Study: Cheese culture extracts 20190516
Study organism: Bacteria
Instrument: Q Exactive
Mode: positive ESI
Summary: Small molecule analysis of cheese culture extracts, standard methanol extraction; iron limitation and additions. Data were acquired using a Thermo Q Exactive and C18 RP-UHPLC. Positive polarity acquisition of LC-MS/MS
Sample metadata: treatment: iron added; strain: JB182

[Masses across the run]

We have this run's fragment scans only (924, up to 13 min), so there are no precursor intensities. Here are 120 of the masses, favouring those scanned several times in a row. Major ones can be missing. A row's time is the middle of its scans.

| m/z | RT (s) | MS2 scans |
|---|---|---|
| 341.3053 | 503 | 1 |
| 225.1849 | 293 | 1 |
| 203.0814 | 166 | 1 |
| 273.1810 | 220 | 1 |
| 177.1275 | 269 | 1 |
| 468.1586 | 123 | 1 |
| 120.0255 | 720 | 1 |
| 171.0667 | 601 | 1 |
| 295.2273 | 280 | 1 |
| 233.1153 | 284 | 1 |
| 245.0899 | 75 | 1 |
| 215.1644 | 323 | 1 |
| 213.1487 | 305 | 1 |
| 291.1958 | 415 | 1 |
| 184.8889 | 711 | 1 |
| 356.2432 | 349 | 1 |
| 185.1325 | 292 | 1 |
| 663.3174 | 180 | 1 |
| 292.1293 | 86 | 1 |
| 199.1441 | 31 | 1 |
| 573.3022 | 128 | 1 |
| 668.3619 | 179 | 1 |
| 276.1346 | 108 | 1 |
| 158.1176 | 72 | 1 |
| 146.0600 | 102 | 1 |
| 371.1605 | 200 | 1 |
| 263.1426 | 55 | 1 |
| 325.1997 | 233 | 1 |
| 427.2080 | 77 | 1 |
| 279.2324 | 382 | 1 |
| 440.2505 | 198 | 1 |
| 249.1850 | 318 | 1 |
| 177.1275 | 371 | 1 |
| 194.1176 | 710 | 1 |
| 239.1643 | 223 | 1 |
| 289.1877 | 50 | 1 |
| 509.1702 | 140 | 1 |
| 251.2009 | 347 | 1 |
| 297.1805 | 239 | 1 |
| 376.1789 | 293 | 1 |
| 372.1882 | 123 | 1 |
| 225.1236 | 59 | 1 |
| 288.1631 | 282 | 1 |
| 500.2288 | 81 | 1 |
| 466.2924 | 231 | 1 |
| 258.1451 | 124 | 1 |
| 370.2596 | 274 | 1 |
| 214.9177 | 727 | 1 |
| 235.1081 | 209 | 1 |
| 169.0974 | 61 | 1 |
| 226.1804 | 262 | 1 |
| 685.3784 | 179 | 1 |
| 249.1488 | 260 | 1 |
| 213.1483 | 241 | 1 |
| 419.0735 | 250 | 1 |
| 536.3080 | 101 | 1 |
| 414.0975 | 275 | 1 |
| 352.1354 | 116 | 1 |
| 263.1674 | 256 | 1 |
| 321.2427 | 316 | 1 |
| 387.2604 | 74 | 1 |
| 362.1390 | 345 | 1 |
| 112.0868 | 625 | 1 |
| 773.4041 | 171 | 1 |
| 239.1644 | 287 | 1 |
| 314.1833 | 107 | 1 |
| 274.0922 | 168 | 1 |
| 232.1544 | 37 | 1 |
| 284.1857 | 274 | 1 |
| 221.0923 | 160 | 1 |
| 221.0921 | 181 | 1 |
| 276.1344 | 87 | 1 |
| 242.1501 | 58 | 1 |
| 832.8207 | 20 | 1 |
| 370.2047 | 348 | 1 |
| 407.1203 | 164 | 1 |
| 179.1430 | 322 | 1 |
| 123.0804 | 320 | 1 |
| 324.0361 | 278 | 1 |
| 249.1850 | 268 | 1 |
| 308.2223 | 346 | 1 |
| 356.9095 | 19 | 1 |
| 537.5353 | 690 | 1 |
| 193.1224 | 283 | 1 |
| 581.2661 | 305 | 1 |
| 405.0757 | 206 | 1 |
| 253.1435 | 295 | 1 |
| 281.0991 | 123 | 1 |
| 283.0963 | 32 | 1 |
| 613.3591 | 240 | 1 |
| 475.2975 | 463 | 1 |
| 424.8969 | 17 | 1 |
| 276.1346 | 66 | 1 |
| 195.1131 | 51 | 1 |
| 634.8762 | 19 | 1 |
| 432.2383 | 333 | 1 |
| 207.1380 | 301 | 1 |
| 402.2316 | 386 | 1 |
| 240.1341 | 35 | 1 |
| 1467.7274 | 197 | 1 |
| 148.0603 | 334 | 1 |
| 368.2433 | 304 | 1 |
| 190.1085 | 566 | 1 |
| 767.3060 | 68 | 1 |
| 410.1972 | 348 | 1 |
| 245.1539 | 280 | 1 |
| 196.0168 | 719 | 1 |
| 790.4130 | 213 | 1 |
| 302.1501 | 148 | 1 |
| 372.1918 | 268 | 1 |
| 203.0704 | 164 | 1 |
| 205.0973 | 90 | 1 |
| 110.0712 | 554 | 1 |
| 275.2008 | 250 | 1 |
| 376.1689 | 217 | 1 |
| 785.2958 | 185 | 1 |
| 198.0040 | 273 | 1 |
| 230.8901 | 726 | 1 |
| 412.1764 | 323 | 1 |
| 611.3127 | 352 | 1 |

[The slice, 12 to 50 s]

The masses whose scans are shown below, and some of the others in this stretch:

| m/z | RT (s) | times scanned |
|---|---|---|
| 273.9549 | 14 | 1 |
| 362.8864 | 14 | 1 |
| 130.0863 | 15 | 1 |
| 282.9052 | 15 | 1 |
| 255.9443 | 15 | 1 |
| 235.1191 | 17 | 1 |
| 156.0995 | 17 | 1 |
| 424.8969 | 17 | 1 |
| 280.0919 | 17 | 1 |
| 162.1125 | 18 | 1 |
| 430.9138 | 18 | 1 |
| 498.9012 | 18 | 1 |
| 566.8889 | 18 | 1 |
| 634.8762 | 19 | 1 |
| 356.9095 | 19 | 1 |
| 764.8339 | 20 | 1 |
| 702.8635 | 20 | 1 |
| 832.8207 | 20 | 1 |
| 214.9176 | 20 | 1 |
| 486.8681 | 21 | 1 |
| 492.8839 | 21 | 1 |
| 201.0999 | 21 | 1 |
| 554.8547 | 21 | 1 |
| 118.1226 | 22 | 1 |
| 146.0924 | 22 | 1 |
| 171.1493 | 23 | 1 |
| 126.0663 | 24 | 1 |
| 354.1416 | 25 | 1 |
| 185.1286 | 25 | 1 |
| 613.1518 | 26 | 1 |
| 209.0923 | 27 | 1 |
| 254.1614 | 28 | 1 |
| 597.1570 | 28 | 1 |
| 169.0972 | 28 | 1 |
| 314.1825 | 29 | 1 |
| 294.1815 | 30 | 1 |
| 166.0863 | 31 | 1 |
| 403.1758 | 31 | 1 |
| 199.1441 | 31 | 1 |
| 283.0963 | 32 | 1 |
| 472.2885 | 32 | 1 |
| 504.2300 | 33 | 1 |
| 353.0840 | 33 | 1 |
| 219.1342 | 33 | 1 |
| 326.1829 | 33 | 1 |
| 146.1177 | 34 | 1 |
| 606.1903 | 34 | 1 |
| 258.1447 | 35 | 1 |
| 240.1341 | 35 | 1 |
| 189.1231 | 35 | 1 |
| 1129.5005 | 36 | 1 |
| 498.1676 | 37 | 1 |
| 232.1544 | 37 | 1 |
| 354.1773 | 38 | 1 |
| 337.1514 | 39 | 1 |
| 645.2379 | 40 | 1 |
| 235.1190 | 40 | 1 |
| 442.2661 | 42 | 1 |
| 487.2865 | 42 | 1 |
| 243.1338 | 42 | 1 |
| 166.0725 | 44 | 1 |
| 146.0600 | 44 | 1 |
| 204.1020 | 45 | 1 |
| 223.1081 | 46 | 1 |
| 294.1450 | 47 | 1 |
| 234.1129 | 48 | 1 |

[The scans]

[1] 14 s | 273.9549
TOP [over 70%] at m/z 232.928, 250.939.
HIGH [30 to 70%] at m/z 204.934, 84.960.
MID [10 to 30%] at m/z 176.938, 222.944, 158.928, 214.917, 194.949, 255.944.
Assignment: Reads as inorganic or metal-containing ion.

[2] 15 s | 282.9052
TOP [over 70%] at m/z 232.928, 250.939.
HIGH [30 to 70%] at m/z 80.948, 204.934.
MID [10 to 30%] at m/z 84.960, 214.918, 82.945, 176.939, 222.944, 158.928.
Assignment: Reads as inorganic or metal-containing ion.

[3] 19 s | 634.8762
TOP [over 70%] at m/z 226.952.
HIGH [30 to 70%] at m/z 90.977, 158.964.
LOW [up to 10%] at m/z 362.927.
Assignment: Reads as salt cluster ion.

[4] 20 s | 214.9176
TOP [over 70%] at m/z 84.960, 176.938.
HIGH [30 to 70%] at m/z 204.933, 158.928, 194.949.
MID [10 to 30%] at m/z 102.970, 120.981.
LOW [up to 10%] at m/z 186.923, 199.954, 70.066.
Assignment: Reads as inorganic or metal-containing ion.

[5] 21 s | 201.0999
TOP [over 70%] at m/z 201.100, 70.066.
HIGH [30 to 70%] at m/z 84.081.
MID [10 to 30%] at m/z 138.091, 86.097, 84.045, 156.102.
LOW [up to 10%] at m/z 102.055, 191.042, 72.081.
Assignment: C10H14N2NaO+; most likely C10H14N2O as [M+Na]+. No structure assigned. Another ion of the same compound would help confirm this.
Assigned peaks:
  70.066 C4H8N+ loss of C6H6NNaO
  72.081 C4H10N+ loss of C6H4NNaO
  84.045 C4H6NO+ loss of C6H8NNa
  84.081 C5H10N+ loss of C5H4NNaO
  86.097 C5H12N+ loss of C5H2NNaO
  138.091 C8H12NO+ loss of C2H2NNa
  201.100 precursor

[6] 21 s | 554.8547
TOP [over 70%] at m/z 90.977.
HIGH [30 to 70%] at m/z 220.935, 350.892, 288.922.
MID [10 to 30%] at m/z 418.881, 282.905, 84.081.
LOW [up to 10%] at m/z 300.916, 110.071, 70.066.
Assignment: Reads as inorganic or metal-containing ion.

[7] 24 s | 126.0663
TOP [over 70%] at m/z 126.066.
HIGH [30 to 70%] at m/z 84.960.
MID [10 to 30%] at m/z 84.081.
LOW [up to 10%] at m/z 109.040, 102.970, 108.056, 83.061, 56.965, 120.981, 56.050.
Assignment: Ion formula probably C5H8N3O+. The call may need more than this one scan.

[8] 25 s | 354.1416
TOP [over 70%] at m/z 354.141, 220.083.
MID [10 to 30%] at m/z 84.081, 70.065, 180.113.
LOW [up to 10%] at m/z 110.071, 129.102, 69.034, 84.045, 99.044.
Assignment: Ion formula probably C14H20N5O6+.
Assigned peaks:
  69.034 C4H5O+
  70.065 C4H8N+
  84.045 C4H6NO+
  84.081 C5H10N+
  99.044 C5H7O2+
  110.071 C5H8N3+
  129.102 C6H13N2O+
  180.113 C9H14N3O+ loss of C5H6N2O5
  220.083 C9H10N5O2+ loss of C5H10O4
  354.141 precursor

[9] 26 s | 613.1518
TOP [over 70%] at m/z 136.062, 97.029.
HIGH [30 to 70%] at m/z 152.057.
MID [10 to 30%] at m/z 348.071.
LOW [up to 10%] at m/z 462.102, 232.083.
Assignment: C20H26N10O11P+; most likely C20H25N10O11P as [M+H]+. No structure assigned. Class: Purine nucleotides.
Chance of each structure for C20H25N10O11P [M+H]+:
  Nc1nc2c(ncn2C2OC(CO)C(OP(=O)(O)OCC3OC(n4cnc5c(N)ncnc54)C(O)C3O)C2O)c(=O)[nH]1, p=14%
  Nc1nc2c(ncn2C2OC(CO)C(O)C2OP(=O)(O)OCC2OC(n3cnc4c(N)ncnc43)C(O)C2O)c(=O)[nH]1, p=10%
  Nc1nc2c(ncn2C2OC(COP(=O)(O)OC3C(CO)OC(n4cnc5c(N)ncnc54)C3O)C(O)C2O)c(=O)[nH]1, p=8%
  none of these, p=68%
Assigned peaks:
  97.029 C5H5O2+
  136.062 C5H6N5+
  152.057 C5H6N5O+
  232.083 C10H10N5O2+

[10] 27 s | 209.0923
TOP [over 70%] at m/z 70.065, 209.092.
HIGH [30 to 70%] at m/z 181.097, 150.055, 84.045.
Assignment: Ion formula C10H13N2O3+; adduct and structure open. Class: Carboxylic acids and derivatives.
Chance of each structure:
  1,7-diazatricyclo[7.3.0.03,7]dodecane-2,6,8-trione, O=C1C2CCC(=O)N2C(=O)C2CCCN12 as [M+H]+, p=21%
  Cyclo(Pro-Glu), O=C(O)CCC1NC(=O)C2CCCN2C1=O as [M+H-H2O]+, p=10%
  PyroGlu-Pro, O=C1CCC(C(=O)N2CCCC2C(=O)O)N1 as [M+H-H2O]+, p=6%
  none of these, p=63%
Assigned peaks:
  70.065 C4H8N+ loss of C6H5NO3
  84.045 C4H6NO+ loss of C6H7NO2
  150.055 C8H8NO2+ loss of C2H5NO
  181.097 C9H13N2O2+ loss of CO
  209.092 precursor

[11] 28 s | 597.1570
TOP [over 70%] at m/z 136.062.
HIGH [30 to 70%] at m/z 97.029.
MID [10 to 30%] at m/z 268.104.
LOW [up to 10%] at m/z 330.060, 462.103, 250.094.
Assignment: Tentatively Nc1ncnc2c1ncn2C1OC(COP(=O)(O)OC2C(CO)OC(n3cnc4c(N)ncnc43)C2O)C(O)C1O or a related isomer (C20H25N10O10P, [M+H]+). Class: Purine nucleotides.
Chance of each structure for C20H25N10O10P [M+H]+:
  Nc1ncnc2c1ncn2C1OC(COP(=O)(O)OC2C(CO)OC(n3cnc4c(N)ncnc43)C2O)C(O)C1O, p=32%
  Nc1ncnc2c1ncn2C1OC(COP(=O)(O)OC2C(O)C(CO)OC2n2cnc3c(N)ncnc32)C(O)C1O, p=10%
  Nc1ncnc2c1ncn2C1OC(COP(=O)(O)OCC2OC(n3cnc4c(N)ncnc43)C(O)C2O)C(O)C1O, p=4%
  COC1OC(n2cnc3c(N)ncnc32)C(O)C1OP(=O)(O)OCC1OC(n2cnc3c(N)ncnc32)C(O)C1O, p=4%
  none of these, p=50%
Assigned peaks:
  97.029 C5H5O2+
  136.062 C5H6N5+
  250.094 C10H12N5O3+
  268.104 C10H14N5O4+

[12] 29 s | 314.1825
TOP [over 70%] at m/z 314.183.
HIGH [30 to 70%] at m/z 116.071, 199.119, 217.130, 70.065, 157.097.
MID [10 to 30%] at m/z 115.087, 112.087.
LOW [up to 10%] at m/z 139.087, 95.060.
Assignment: C13H24N5O4+; most likely C13H23N5O4 as [M+H]+. No structure assigned. Class: Polypeptides.
Chance of each structure for C13H23N5O4 [M+H]+:
  CC(=O)NC(CCCNC(=N)N)C(=O)N1CCCC1C(=O)O (in silico), p=21%
  none of these, p=79%
Assigned peaks:
  70.065 C4H8N+
  95.060 C5H7N2+
  112.087 C5H10N3+
  115.087 C5H11N2O+ loss of C8H13N3O3
  116.071 C5H10NO2+ loss of C8H14N4O2
  139.087 C7H11N2O+ loss of C6H13N3O3
  157.097 C7H13N2O2+ loss of C6H11N3O2
  199.119 C8H15N4O2+ loss of C5H9NO2
  217.130 C8H17N4O3+ loss of C5H7NO
  314.183 precursor

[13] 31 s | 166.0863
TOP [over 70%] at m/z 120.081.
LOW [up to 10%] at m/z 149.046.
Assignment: Level 2: Phenylalanine | C9H11NO2 | [M+H]+ | NC(Cc1ccccc1)C(=O)O. Belongs to Carboxylic acids and derivatives.
Assigned peaks:
  120.081 C8H10N+ loss of CH2O2

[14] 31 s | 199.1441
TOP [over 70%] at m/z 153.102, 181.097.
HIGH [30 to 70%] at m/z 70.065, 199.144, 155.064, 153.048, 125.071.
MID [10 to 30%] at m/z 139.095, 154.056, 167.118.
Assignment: Ion formula C10H19N2O2+; adduct and structure open.
Assigned peaks:
  70.065 C4H8N+ loss of C6H11NO2
  125.071 C6H9N2O+ loss of C4H10O
  153.102 C8H13N2O+ loss of C2H6O
  167.118 C9H15N2O+ loss of CH4O
  199.144 precursor

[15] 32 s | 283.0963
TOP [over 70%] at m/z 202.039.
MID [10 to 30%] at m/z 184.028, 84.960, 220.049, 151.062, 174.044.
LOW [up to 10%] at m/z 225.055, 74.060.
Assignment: Probably not a sample metabolite as such: calcium adduct ion, CaC11H19N2O4+.

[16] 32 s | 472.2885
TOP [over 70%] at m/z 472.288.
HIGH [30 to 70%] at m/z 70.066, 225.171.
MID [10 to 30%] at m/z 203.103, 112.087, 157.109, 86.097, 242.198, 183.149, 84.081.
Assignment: C20H38N7O6+; most likely C20H37N7O6 as [M+H]+. No structure assigned. Class: Polypeptides.
Chance of each structure for C20H37N7O6 [M+H]+:
  CCC(C)C(NC(=O)C(N)CCCNC(=N)N)C(=O)N1CCCC1C(=O)NC(CO)C(=O)O (in silico), p=8%
  CC(C)CC(NC(=O)C(N)CCCNC(=N)N)C(=O)N1CCCC1C(=O)NC(CO)C(=O)O (in silico), p=3%
  none of these, p=89%
Assigned peaks:
  70.066 C4H8N+
  84.081 C5H10N+
  86.097 C5H12N+
  112.087 C5H10N3+
  157.109 C6H13N4O+
  183.149 C10H19N2O+
  203.103 C8H15N2O4+
  225.171 C11H21N4O+
  242.198 C11H24N5O+
  472.288 precursor

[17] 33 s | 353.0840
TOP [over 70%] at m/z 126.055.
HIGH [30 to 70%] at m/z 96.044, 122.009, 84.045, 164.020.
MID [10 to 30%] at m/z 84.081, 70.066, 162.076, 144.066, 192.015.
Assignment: Ion formula probably C12H21N2O6S2+.
Assigned peaks:
  70.066 C4H8N+
  84.045 C4H6NO+
  84.081 C5H10N+
  96.044 C5H6NO+
  126.055 C6H8NO2+
  144.066 C6H10NO3+
  162.076 C6H12NO4+ loss of C6H9NO2S2
  192.015 C6H10NO2S2+ loss of C6H11NO4

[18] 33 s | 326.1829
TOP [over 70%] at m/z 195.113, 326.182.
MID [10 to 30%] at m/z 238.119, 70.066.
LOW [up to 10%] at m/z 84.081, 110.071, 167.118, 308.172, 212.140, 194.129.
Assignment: C14H24N5O4+; most likely C14H23N5O4 as [M+H]+. No structure assigned. Class: Carboxylic acids and derivatives.
Assigned peaks:
  70.066 C4H8N+
  84.081 C5H10N+
  110.071 C5H8N3+
  167.118 C9H15N2O+ loss of C5H9N3O3
  194.129 C10H16N3O+ loss of C4H8N2O3
  195.113 C10H15N2O2+ loss of C4H9N3O2
  212.140 C10H18N3O2+ loss of C4H6N2O2
  238.119 C11H16N3O3+ loss of C3H8N2O
  308.172 C14H22N5O3+ loss of H2O
  326.182 precursor

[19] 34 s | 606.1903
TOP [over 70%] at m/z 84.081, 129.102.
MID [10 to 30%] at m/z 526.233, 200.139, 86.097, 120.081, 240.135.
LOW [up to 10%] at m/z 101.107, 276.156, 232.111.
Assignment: Ion formula probably C23H36N5O10S2+.
Assigned peaks:
  84.081 C5H10N+
  86.097 C5H12N+
  101.107 C5H13N2+
  120.081 C8H10N+
  129.102 C6H13N2O+
  200.139 C9H18N3O2+
  240.135 C11H18N3O3+
  526.233 C23H36N5O7S+ loss of SO3

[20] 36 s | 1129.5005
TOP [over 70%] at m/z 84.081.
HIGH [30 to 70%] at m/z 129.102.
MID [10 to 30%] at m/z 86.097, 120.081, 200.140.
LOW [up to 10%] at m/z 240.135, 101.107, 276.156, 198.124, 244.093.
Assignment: By mass alone: 129.102 C6H13N2O+, 120.081 C8H10N+, 101.107 C5H13N2+, 86.097 C5H12N+, 84.081 C5H10N+. Formula: undetermined. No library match.

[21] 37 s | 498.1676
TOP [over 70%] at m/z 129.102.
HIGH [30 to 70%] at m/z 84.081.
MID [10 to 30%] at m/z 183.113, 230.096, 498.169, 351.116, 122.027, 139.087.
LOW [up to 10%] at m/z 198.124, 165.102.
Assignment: By mass alone: 165.102 C9H13N2O+, 139.087 C7H11N2O+, 129.102 C6H13N2O+, 84.081 C5H10N+. Formula: undetermined. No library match.

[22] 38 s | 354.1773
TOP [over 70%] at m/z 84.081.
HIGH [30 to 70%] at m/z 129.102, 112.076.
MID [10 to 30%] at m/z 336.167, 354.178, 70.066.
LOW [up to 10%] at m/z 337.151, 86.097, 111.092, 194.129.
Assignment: Ion formula C15H24N5O5+; adduct and structure open.
Assigned peaks:
  70.066 C4H8N+
  84.081 C5H10N+
  86.097 C5H12N+
  111.092 C6H11N2+
  112.076 C6H10NO+
  129.102 C6H13N2O+
  194.129 C10H16N3O+ loss of C5H8N2O4
  336.167 C15H22N5O4+ loss of H2O
  337.151 C15H21N4O5+ loss of NH3
  354.178 precursor

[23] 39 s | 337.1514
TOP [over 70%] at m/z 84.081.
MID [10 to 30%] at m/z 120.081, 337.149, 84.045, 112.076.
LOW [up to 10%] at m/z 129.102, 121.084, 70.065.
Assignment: Ion formula probably C15H21N4O5+. Another ion of the same compound would help confirm this.
Assigned peaks:
  70.065 C4H8N+
  84.045 C4H6NO+
  84.081 C5H10N+
  112.076 C6H10NO+
  120.081 C8H10N+
  129.102 C6H13N2O+
  337.149 precursor

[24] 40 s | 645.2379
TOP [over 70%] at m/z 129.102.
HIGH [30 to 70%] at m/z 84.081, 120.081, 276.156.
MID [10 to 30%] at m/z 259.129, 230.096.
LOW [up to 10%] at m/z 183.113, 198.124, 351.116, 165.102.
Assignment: C26H41N6O9S2+; most likely C26H40N6O9S2 as [M+H]+. No structure assigned. Class: Polypeptides.
Chance of each structure for C26H40N6O9S2 [M+H]+:
  NCCCCC(NC(=O)C(CSSCC(N)C(=O)O)NC(=O)C(N)Cc1ccccc1)C(=O)NC(CCC(=O)O)C(=O)O (in silico), p=23%
  none of these, p=77%
Assigned peaks:
  84.081 C5H10N+
  120.081 C8H10N+
  129.102 C6H13N2O+
  165.102 C9H13N2O+
  183.113 C9H15N2O2+
  198.124 C9H16N3O2+

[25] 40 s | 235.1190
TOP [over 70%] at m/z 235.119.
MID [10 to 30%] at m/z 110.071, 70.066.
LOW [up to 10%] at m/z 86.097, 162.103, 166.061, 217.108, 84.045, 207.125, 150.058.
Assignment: Ion formula C11H15N4O2+; adduct and structure open. Class: Carboxylic acids and derivatives.
Assigned peaks:
  70.066 C4H8N+ loss of C7H7N3O2
  84.045 C4H6NO+ loss of C7H9N3O
  86.097 C5H12N+ loss of C6H3N3O2
  110.071 C5H8N3+ loss of C6H7NO2
  162.103 C9H12N3+ loss of C2H3NO2
  166.061 C7H8N3O2+ loss of C4H7N
  207.125 C10H15N4O+ loss of CO
  217.108 C11H13N4O+ loss of H2O
  235.119 precursor

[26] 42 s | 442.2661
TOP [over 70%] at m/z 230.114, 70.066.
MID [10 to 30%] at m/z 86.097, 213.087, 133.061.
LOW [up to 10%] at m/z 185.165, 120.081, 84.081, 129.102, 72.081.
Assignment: C20H36N5O6+; most likely C20H35N5O6 as [M+H]+. No structure assigned.
Chance of each structure for C20H35N5O6 [M+H]+:
  CC(C)CC(N)C(=O)NC(C(=O)N1CCCC1C(=O)NC(CC(N)=O)C(=O)O)C(C)C (in silico), p=7%
  CCC(C)C(N)C(=O)NC(C(=O)N1CCCC1C(=O)NC(CC(N)=O)C(=O)O)C(C)C (in silico), p=4%
  none of these, p=89%
Assigned peaks:
  70.066 C4H8N+
  72.081 C4H10N+
  84.081 C5H10N+
  86.097 C5H12N+
  120.081 C8H10N+
  129.102 C6H13N2O+
  133.061 C4H9N2O3+
  185.165 C10H21N2O+
  213.087 C9H13N2O4+
  230.114 C9H16N3O4+

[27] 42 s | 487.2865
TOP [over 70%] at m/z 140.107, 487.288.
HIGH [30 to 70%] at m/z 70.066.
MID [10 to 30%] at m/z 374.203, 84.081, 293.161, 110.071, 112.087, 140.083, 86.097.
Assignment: By mass alone: 140.107 C8H14NO+, 112.087 C5H10N3+, 110.071 C5H8N3+, 86.097 C5H12N+, 84.081 C5H10N+, 70.066 C4H8N+. Tentative formulas, best first: C21H39N6O7+ 0.14. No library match.

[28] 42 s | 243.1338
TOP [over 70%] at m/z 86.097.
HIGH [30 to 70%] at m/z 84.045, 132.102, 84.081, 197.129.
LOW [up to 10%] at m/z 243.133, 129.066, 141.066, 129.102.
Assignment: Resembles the [M+H]+ spectrum of Pyroglutamylvaline (CC(C)C(NC(=O)C1CCC(=O)N1)C(=O)O, m/z 229.1183); the precursor differs by +CH2. Likely C11H18N2O4, observed as [M+H]+. Probably one more CH2 (methylated form or homolog); the site is not known. The scaffold is a hypothesis.
Assigned peaks:
  84.045 C4H6NO+ loss of C7H13NO3
  84.081 C5H10N+ loss of C6H9NO4
  86.097 C5H12N+ loss of C6H7NO4
  129.066 C5H9N2O2+ loss of C6H10O2
  132.102 C6H14NO2+ loss of C5H5NO2
  197.129 C10H17N2O2+ loss of CH2O2
  243.133 precursor

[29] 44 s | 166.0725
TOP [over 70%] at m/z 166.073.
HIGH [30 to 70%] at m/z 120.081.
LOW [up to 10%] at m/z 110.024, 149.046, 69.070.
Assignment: Ion formula probably C6H8N5O+.

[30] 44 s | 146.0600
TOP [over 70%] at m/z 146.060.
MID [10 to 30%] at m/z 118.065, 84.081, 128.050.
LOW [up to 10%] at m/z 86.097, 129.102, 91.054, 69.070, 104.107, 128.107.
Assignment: Ion formula C9H8NO+; adduct and structure open. A better scan would help confirm this.
Assigned peaks:
  91.054 C7H7+ loss of C2HNO
  118.065 C8H8N+ loss of CO
  128.050 C9H6N+ loss of H2O
  146.060 precursor

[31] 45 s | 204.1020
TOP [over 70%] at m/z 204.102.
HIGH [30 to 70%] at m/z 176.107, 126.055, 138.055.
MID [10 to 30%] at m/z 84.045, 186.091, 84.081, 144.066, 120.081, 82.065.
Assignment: Ion formula C12H14NO2+; adduct and structure open.
Assigned peaks:
  82.065 C5H8N+ loss of C7H6O2
  84.045 C4H6NO+ loss of C8H8O
  84.081 C5H10N+ loss of C7H4O2
  120.081 C8H10N+ loss of C4H4O2
  126.055 C6H8NO2+ loss of C6H6
  138.055 C7H8NO2+ loss of C5H6
  176.107 C11H14NO+ loss of CO
  186.091 C12H12NO+ loss of H2O
  204.102 precursor

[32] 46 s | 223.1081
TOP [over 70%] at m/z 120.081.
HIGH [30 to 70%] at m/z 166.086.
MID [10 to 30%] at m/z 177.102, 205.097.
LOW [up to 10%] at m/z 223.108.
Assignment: C11H14N2O3, seen as [M+H]+. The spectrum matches Glycyl-L-phenylalanine, O=C(O)C(Cc1ccccc1)NC(=O)CN (MSI level 2).
Assigned peaks:
  120.081 C8H10N+ phenylalanine immonium
  166.086 C9H12NO2+ (piece *NC(Cc1ccccc1)C(=O)O)
  177.102 C10H13N2O+ loss of CH2O2
  205.097 C11H13N2O2+ loss of H2O
  223.108 precursor

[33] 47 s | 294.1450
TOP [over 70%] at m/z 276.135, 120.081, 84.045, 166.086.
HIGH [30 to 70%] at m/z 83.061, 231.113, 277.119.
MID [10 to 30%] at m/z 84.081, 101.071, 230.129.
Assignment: Tentatively Gln-Phe, NC(=O)CCC(N)C(=O)NC(Cc1ccccc1)C(=O)O or a related isomer (C14H19N3O4, [M+H]+).
Assigned peaks:
  83.061 C4H7N2+
  84.045 C4H6NO+
  84.081 C5H10N+
  101.071 C4H9N2O+ loss of C10H11NO3
  120.081 C8H10N+ loss of C6H10N2O4
  166.086 C9H12NO2+ loss of C5H8N2O2
  230.129 C13H16N3O+ loss of CH2O2 + H2O
  231.113 C13H15N2O2+ loss of CH5NO2
  276.135 C14H18N3O3+ loss of H2O
  277.119 C14H17N2O4+ loss of NH3

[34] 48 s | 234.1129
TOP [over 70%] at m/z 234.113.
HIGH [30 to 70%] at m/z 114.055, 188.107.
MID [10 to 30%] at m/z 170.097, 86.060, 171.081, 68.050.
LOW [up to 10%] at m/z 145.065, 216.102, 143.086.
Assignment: Ion formula C13H16NO3+; adduct and structure open.
Assigned peaks:
  68.050 C4H6N+ loss of C9H10O3
  86.060 C4H8NO+ loss of C9H8O2
  114.055 C5H8NO2+ loss of C8H8O
  143.086 C11H11+ loss of C2H5NO3
  145.065 C10H9O+ loss of C3H7NO2
  170.097 C12H12N+ loss of CH2O2 + H2O
  171.081 C12H11O+ loss of CH5NO2
  188.107 C12H14NO+ loss of CH2O2
  216.102 C13H14NO2+ loss of H2O
  234.113 precursor

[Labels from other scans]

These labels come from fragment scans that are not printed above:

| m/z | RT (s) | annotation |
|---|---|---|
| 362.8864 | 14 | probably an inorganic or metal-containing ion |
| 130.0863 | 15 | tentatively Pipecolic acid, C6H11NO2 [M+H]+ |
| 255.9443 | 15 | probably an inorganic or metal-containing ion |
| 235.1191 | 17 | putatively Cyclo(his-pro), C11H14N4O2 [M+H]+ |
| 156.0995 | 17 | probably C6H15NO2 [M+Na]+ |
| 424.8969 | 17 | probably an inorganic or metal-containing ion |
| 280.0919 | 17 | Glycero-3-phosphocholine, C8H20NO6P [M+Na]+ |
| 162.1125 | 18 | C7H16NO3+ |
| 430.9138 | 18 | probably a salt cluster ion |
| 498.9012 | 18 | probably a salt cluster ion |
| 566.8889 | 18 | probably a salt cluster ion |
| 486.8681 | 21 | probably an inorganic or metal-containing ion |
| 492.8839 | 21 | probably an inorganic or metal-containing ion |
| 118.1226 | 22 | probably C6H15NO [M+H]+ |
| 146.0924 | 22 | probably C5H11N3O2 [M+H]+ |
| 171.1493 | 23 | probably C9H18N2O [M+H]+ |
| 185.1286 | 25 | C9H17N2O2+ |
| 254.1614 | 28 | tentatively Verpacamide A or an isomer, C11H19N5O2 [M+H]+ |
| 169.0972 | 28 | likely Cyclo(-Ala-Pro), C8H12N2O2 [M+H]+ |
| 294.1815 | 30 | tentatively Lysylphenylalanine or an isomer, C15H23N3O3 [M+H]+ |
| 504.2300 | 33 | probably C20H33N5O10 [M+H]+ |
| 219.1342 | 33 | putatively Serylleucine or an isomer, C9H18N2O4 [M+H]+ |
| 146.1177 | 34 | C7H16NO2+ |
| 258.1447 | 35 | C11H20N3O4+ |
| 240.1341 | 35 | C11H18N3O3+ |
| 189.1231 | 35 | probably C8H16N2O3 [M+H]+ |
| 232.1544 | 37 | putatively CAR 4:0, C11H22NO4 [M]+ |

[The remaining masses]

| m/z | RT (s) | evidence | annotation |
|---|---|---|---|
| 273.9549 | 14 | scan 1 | probably an inorganic or metal-containing ion |
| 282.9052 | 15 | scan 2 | probably an inorganic or metal-containing ion |
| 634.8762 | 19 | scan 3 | probably a salt cluster ion |
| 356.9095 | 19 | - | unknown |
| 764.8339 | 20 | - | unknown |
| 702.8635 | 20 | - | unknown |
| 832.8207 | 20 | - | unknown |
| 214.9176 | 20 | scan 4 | probably an inorganic or metal-containing ion |
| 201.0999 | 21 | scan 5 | probably C10H14N2O [M+Na]+ |
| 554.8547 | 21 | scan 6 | probably an inorganic or metal-containing ion |
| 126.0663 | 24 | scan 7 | tentatively C5H8N3O+ |
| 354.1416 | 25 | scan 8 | tentatively C14H20N5O6+ |
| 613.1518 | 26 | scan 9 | probably C20H25N10O11P [M+H]+ |
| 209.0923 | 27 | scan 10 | C10H13N2O3+ |
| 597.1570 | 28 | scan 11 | tentatively Nc1ncnc2c1ncn2C1OC(COP(=O)(O)OC2C(CO)OC(n3cnc4c(N)ncnc43)C2O)C(O)C1O or an isomer, C20H25N10O10P [M+H]+ |
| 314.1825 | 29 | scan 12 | probably C13H23N5O4 [M+H]+ |
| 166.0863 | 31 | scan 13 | putatively Phenylalanine, C9H11NO2 [M+H]+ |
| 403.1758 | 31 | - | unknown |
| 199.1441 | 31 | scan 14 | C10H19N2O2+ |
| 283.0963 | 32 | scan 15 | probably a calcium adduct ion |
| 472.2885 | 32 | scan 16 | probably C20H37N7O6 [M+H]+ |
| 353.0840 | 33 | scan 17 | tentatively C12H21N2O6S2+ |
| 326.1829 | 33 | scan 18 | probably C14H23N5O4 [M+H]+ |
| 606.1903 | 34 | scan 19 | tentatively C23H36N5O10S2+ |
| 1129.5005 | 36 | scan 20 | unknown |
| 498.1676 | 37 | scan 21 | unknown |
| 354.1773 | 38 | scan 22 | C15H24N5O5+ |
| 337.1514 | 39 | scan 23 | tentatively C15H21N4O5+ |
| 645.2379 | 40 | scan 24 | probably C26H40N6O9S2 [M+H]+ |
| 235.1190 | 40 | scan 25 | C11H15N4O2+ |
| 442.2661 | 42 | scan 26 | probably C20H35N5O6 [M+H]+ |
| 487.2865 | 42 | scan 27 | unknown |
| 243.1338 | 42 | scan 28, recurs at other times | probably C11H18N2O4 [M+H]+ (perhaps background, or a peak's tail) |
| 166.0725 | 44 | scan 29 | tentatively C6H8N5O+ |
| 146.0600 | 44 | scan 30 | probably C9H8NO+ |
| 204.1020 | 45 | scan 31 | C12H14NO2+ |
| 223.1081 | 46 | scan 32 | putatively Glycyl-L-phenylalanine, C11H14N2O3 [M+H]+ |
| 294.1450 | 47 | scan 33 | tentatively Gln-Phe or an isomer, C14H19N3O4 [M+H]+ |
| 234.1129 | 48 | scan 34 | C13H16NO3+ |